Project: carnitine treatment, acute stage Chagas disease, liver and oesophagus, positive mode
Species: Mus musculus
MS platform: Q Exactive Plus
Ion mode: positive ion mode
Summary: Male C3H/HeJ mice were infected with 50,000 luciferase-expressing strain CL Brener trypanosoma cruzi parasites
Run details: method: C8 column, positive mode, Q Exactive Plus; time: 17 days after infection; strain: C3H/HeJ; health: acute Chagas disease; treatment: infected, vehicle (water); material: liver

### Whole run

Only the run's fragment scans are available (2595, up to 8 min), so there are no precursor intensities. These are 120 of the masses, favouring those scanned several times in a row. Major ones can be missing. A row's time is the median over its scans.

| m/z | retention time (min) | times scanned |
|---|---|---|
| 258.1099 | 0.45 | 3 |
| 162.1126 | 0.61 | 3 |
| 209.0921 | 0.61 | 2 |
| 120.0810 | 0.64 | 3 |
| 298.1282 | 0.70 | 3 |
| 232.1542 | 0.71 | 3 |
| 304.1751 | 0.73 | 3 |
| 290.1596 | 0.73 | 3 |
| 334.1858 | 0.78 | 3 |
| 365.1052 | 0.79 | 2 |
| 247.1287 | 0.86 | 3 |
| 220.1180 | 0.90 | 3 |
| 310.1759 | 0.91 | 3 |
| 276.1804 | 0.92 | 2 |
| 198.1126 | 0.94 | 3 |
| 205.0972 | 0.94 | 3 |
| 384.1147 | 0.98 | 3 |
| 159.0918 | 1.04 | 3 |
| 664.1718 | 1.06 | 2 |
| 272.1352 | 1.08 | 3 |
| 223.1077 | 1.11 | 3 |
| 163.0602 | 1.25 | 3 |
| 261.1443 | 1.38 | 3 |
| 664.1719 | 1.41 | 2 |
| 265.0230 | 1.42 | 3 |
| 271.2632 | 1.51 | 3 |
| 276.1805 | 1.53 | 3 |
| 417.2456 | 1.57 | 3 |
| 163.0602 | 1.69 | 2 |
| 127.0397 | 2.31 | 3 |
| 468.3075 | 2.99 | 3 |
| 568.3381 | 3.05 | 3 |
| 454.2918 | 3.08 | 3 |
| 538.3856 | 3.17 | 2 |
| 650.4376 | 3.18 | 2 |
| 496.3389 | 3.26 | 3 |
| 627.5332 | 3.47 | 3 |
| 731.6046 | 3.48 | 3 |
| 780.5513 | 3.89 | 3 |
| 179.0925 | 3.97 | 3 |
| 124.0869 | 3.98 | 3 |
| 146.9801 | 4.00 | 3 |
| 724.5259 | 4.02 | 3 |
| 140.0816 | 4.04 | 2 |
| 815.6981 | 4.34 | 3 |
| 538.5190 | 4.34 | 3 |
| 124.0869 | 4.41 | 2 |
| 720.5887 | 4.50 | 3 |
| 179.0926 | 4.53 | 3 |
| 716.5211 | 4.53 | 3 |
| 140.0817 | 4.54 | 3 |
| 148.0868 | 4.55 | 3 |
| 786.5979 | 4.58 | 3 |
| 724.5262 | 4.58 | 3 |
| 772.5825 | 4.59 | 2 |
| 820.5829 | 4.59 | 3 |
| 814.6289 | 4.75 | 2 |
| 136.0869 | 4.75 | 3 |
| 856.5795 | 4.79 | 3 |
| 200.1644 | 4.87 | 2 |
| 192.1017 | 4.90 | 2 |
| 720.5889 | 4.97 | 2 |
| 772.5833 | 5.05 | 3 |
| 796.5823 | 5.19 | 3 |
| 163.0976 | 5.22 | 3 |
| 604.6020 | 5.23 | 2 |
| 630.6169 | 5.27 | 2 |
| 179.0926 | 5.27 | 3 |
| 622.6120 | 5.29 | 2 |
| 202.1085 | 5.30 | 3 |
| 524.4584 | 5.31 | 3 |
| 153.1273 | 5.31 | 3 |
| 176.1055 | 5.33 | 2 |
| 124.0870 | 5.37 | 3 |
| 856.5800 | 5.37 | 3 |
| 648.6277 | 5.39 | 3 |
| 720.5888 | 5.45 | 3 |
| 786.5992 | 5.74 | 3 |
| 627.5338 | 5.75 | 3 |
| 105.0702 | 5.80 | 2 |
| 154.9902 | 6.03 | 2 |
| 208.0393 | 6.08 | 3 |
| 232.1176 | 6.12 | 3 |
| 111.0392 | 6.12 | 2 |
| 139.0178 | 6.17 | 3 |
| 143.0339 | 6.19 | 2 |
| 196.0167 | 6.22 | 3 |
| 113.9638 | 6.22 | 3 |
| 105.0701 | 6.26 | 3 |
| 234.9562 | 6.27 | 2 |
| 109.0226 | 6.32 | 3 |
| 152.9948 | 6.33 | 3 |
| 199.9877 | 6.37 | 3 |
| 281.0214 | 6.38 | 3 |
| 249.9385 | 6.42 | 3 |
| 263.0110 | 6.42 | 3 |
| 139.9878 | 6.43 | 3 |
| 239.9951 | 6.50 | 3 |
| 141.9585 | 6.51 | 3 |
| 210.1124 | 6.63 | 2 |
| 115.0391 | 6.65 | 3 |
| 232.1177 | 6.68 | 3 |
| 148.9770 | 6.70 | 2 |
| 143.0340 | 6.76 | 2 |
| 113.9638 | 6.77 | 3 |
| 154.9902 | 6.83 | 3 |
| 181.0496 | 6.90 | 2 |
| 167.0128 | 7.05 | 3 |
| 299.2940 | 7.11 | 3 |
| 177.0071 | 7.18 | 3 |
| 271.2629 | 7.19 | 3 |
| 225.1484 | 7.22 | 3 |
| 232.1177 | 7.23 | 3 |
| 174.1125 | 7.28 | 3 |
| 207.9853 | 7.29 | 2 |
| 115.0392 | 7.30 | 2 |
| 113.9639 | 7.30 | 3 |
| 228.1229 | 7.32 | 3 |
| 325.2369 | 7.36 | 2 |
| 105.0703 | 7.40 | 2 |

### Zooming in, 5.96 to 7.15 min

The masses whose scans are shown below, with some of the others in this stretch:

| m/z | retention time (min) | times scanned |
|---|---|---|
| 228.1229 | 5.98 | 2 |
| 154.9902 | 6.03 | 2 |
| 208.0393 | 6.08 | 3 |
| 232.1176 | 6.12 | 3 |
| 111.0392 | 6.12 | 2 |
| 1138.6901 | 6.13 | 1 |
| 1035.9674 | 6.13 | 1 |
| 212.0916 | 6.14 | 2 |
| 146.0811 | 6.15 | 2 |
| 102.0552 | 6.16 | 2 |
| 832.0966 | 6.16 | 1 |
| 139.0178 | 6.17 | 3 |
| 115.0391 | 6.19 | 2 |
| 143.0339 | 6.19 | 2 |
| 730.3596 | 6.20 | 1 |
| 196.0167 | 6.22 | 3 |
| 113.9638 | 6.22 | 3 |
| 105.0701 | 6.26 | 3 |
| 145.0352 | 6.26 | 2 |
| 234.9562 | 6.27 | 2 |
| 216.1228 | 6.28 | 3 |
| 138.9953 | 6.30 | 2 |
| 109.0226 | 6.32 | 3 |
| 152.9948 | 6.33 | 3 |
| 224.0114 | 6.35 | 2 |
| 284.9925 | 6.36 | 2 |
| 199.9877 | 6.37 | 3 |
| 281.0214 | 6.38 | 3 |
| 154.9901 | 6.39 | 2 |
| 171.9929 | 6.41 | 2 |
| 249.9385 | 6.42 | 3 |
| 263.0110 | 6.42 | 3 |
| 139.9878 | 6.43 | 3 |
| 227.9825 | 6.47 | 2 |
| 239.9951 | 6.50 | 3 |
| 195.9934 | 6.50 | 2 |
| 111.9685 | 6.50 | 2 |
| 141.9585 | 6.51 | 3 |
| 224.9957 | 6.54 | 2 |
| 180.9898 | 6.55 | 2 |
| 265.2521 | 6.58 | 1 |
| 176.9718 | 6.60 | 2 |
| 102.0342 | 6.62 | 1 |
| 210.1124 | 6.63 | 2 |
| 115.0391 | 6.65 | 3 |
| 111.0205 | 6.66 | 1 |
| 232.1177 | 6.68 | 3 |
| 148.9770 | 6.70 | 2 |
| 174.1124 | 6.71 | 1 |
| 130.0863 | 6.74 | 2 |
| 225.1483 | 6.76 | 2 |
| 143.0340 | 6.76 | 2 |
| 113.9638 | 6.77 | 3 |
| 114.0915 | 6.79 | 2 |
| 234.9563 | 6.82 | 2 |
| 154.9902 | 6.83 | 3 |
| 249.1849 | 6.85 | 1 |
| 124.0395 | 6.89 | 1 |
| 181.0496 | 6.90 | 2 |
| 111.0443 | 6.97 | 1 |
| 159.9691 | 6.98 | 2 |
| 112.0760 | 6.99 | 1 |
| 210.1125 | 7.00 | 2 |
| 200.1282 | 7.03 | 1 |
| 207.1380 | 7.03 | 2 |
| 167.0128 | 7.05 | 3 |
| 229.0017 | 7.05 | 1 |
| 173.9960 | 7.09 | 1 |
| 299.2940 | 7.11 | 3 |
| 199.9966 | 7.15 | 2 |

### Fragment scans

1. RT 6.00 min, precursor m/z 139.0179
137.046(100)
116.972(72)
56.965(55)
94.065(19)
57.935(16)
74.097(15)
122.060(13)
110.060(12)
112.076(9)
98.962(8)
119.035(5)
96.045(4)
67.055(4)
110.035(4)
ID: Reads as inorganic or metal-containing ion. A better scan would help confirm this.

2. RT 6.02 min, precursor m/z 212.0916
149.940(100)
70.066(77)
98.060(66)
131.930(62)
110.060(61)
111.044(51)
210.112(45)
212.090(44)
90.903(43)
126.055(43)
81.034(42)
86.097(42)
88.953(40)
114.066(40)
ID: Ion formula probably C10H14NO4+.
Chance of each structure for C10H13NO4 [M+H]+:
- 0.16 Farinomalein, CC(C)C1=CC(=O)N(CCC(=O)O)C1=O
- 0.04 2,2-dimethyl-5-pyrrolidin-2-ylidene-1,3-dioxane-4,6-dione, CC1(C)OC(=O)C(=C2CCCN2)C(=O)O1
- 0.80 something else
Peaks:
- 212.090 C10H14NO4+ (precursor)
- 126.055 C6H8NO2+ (loss of C4H6O2)
- 111.044 C6H7O2+
- 110.060 C6H8NO+
- 98.060 C5H8NO+
- 81.034 C5H5O+
- 70.066 C4H8N+

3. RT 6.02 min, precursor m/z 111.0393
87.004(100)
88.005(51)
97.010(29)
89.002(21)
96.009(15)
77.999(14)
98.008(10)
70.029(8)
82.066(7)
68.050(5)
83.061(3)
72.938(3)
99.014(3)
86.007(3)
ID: Unknown.

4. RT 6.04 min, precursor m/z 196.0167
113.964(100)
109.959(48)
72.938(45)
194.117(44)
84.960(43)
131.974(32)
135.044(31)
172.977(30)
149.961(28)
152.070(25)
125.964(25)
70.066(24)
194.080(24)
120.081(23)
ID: Reads as inorganic or metal-containing ion.

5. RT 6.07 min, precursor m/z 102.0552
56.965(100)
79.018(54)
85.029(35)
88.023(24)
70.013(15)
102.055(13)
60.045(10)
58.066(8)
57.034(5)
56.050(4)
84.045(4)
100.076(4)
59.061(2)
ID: Ion formula probably C4H8NO2+. Some main peaks are unassigned, so the spectrum may be mixed.

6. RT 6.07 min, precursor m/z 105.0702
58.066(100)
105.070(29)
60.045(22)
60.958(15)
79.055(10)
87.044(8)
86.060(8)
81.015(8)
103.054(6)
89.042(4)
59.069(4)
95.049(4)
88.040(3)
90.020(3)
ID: Ion formula probably C8H9+. Possibly formed in the source. Some main peaks are unassigned, so the spectrum may be mixed.

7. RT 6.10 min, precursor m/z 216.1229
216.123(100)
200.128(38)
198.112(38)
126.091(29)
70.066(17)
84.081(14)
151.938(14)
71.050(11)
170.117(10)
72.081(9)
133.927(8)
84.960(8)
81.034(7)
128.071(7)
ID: The ion is C10H18NO4+.
Peaks:
- 216.123 C10H18NO4+ (precursor)
- 198.112 C10H16NO3+ (loss of H2O)
- 170.117 C9H16NO2+ (loss of CH2O2)
- 128.071 C6H10NO2+ (loss of C4H8O2)
- 126.091 C7H12NO+ (loss of C3H6O3)
- 84.081 C5H10N+
- 81.034 C5H5O+
- 72.081 C4H10N+
- 71.050 C4H7O+
- 70.066 C4H8N+

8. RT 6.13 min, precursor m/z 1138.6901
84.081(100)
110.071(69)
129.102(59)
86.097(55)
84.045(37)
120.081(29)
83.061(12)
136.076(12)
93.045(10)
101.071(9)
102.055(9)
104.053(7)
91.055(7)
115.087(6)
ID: Low-mass fragments fit 120.081 C8H10N+, 115.087 C5H11N2O+, 110.071 C5H8N3+, 102.055 C4H8NO2+, 101.071 C4H9N2O+, 93.045 C5H5N2+, 91.055 C7H7+, 86.097 C5H12N+, 84.081 C5H10N+, 84.045 C4H6NO+, 83.061 C4H7N2+. Often a marker: 120.081 (phenylalanine immonium), 110.071 (histidine immonium), 86.097 (leucine or isoleucine immonium); isomers are possible.

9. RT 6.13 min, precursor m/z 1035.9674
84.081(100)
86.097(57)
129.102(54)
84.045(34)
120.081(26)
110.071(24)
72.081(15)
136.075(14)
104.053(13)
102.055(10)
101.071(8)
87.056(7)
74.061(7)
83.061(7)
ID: Low-mass fragments fit 120.081 C8H10N+, 110.071 C5H8N3+, 102.055 C4H8NO2+, 101.071 C4H9N2O+, 87.056 C3H7N2O+, 86.097 C5H12N+, 84.081 C5H10N+, 84.045 C4H6NO+, 83.061 C4H7N2+, 74.061 C3H8NO+, 72.081 C4H10N+. Often a marker: 120.081 (phenylalanine immonium), 110.071 (histidine immonium), 86.097 (leucine or isoleucine immonium); isomers are possible.

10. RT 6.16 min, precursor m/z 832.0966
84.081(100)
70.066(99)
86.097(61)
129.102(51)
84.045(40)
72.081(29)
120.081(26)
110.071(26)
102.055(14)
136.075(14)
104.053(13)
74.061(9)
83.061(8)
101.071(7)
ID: Low-mass fragments fit 120.081 C8H10N+, 110.071 C5H8N3+, 102.055 C4H8NO2+, 101.071 C4H9N2O+, 86.097 C5H12N+, 84.081 C5H10N+, 84.045 C4H6NO+, 83.061 C4H7N2+, 74.061 C3H8NO+, 72.081 C4H10N+, 70.066 C4H8N+. Often a marker: 120.081 (phenylalanine immonium), 110.071 (histidine immonium), 86.097 (leucine or isoleucine immonium); isomers are possible.

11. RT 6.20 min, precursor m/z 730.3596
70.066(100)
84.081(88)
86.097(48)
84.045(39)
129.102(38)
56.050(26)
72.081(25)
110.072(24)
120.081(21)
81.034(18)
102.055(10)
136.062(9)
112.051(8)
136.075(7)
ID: Low-mass fragments fit 120.081 C8H10N+, 112.051 C4H6N3O+, 110.072 C5H8N3+, 102.055 C4H8NO2+, 86.097 C5H12N+, 84.081 C5H10N+, 84.045 C4H6NO+, 81.034 C5H5O+, 72.081 C4H10N+, 70.066 C4H8N+, 56.050 C3H6N+. Often a marker: 120.081 (phenylalanine immonium), 110.072 (histidine immonium), 86.097 (leucine or isoleucine immonium); isomers are possible.

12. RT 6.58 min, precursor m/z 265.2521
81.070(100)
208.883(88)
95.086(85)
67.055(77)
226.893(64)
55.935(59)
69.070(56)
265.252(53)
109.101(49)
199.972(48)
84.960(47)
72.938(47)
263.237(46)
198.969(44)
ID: The ion is C18H33O+.

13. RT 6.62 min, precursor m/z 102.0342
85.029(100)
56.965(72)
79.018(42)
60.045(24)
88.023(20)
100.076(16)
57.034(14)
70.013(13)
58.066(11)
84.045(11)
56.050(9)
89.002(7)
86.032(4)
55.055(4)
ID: No confident match or formula.

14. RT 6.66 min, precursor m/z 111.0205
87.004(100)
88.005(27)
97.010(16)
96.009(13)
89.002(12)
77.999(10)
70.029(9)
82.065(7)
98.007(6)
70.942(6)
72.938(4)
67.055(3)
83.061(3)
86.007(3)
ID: Not annotated.

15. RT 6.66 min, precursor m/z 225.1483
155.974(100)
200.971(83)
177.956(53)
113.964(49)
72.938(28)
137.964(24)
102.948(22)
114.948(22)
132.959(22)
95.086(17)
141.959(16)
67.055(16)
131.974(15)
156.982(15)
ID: Ion formula probably C13H21O3+. A better scan would help confirm this. Some main peaks are unassigned, so the spectrum may be mixed.

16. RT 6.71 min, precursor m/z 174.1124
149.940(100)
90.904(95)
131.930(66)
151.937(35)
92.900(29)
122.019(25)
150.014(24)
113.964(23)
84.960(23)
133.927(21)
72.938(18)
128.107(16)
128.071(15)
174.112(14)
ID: Ion formula probably C8H16NO3+. This spectrum alone may not be enough to confirm it. Some main peaks are unassigned, so the spectrum may be mixed.

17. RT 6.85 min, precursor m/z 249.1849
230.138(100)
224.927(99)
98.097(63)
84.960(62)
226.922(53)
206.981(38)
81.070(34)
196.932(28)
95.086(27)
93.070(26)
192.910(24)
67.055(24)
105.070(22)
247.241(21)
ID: Low-mass fragments fit 105.070 C8H9+, 98.097 C6H12N+, 95.086 C7H11+, 93.070 C7H9+, 81.070 C6H9+, 67.055 C5H7+.

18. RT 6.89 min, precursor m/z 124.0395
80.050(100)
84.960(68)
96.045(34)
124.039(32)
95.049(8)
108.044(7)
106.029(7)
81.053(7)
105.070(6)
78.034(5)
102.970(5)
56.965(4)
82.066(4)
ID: [M+H]+ of C6H5NO2; probably nicotinic acid, O=C(O)c1cccnc1 or a near isomer. Class: Pyridines and derivatives.
Chance of each structure for C6H5NO2 [M+H]+:
- 0.44 nicotinic acid, O=C(O)c1cccnc1
- 0.56 something else
Peaks:
- 124.039 C6H6NO2+ (precursor)
- 106.029 C6H4NO+ (loss of H2O)
- 96.045 C5H6NO+ (loss of CO)
- 80.050 C5H6N+ (loss of CO2)
- 78.034 C5H4N+ (loss of CH2O2)

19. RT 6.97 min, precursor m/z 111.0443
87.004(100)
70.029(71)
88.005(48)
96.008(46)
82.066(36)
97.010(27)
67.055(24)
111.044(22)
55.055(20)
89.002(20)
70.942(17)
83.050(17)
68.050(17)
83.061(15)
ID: Precursor loses CO to 83.050, CO2 to 67.055. Low-mass fragments fit 83.050 C5H7O+, 70.029 C3H4NO+, 67.055 C5H7+, 55.055 C4H7+.

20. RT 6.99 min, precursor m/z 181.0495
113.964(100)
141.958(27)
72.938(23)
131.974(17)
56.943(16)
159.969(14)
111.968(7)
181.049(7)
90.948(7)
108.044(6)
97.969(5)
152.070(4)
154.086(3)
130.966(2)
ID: Ion formula probably C9H9O4+. This spectrum alone may not be enough to confirm it. Some main peaks are unassigned, so the spectrum may be mixed.

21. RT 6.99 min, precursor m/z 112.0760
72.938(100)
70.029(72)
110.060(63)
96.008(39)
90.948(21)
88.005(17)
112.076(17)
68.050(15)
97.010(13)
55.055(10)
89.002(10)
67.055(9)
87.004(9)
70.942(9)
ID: Ion formula probably C6H10NO+. This ion alone may not settle the call.

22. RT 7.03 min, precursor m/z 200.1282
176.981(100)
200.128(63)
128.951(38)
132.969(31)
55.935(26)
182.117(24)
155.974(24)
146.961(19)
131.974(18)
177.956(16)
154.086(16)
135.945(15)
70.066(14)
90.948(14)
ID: Ion formula probably C10H18NO3+. Possibly formed in the source. Some main peaks are unassigned, so the spectrum may be mixed.

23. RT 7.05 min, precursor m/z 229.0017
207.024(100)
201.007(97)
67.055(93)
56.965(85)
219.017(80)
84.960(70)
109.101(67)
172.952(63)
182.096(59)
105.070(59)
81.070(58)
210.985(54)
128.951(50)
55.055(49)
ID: Precursor loses CO to 201.007.

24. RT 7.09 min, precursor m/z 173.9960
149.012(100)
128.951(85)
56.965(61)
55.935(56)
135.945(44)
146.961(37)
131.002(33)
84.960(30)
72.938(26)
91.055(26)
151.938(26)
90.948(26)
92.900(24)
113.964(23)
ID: Reads as metal adduct ion.

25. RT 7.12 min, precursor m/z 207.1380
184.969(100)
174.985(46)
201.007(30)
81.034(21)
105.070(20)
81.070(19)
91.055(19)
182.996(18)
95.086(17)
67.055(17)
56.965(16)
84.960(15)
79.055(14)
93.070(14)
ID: Ion formula probably C13H19O2+. This ion alone may not settle the call. Some main peaks are unassigned, so the spectrum may be mixed.

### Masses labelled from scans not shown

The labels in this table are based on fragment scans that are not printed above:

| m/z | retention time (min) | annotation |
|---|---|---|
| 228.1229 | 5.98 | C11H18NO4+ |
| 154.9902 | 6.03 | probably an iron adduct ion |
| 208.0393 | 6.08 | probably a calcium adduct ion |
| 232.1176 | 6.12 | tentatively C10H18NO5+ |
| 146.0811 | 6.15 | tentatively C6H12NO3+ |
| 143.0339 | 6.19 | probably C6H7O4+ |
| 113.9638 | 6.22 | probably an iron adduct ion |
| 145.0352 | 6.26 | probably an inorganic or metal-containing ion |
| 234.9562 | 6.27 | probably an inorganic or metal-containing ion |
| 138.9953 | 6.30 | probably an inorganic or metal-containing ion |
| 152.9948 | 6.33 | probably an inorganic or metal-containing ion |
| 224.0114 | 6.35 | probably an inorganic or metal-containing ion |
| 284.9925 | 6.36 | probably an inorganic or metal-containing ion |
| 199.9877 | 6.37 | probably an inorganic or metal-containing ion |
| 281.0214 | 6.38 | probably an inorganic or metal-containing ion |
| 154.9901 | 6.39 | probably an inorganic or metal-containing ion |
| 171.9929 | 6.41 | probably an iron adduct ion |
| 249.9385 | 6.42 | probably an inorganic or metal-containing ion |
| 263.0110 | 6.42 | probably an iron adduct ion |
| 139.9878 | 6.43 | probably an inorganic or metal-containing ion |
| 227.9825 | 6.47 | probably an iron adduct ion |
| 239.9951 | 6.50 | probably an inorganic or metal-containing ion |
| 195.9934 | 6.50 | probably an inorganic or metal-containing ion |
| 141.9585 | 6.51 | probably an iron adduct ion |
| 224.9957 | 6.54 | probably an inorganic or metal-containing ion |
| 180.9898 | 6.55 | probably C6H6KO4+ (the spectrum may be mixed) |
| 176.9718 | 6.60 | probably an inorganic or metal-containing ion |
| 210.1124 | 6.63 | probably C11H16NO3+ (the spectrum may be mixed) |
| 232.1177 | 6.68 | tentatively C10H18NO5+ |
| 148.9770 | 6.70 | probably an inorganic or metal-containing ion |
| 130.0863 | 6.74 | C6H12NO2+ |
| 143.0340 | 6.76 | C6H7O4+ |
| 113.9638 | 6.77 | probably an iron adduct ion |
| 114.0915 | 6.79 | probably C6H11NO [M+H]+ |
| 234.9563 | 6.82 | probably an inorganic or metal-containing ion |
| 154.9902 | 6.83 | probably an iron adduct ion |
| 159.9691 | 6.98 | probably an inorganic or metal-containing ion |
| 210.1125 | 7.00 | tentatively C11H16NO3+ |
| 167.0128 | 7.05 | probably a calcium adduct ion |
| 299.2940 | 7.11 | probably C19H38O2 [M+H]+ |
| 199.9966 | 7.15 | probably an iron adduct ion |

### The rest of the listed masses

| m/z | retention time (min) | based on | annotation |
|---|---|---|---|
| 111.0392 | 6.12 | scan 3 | unknown |
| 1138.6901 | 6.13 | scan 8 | unknown |
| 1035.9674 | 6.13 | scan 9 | unknown |
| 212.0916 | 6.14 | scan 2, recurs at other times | tentatively C10H14NO4+ (perhaps background, or a peak's tail) |
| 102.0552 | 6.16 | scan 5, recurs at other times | tentatively C4H8NO2+ (the spectrum may be mixed) (perhaps background, or a peak's tail) |
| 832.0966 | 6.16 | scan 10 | unknown |
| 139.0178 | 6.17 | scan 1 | probably an inorganic or metal-containing ion |
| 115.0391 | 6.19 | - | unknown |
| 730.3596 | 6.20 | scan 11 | unknown |
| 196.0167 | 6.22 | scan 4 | probably an inorganic or metal-containing ion |
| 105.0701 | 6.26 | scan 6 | tentatively C8H9+ (the spectrum may be mixed) |
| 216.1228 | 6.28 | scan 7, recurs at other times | C10H18NO4+ (perhaps background, or a peak's tail) |
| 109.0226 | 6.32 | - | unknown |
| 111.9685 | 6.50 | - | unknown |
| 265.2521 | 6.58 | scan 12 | probably C18H33O+ |
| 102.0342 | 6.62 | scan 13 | unknown |
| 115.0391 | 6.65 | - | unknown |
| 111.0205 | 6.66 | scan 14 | unknown |
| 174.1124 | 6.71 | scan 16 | tentatively C8H16NO3+ (the spectrum may be mixed) |
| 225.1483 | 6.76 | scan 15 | tentatively C13H21O3+ (the spectrum may be mixed) |
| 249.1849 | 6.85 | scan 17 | unknown |
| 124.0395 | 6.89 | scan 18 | likely nicotinic acid or an isomer, C6H5NO2 [M+H]+ |
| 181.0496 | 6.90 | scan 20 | tentatively C9H9O4+ (the spectrum may be mixed) |
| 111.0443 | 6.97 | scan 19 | unknown |
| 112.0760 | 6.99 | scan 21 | tentatively C6H10NO+ |
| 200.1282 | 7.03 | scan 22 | tentatively C10H18NO3+ (the spectrum may be mixed) |
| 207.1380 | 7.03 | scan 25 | tentatively C13H19O2+ (the spectrum may be mixed) |
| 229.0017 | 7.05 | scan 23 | unknown |
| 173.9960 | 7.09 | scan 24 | probably a metal adduct ion |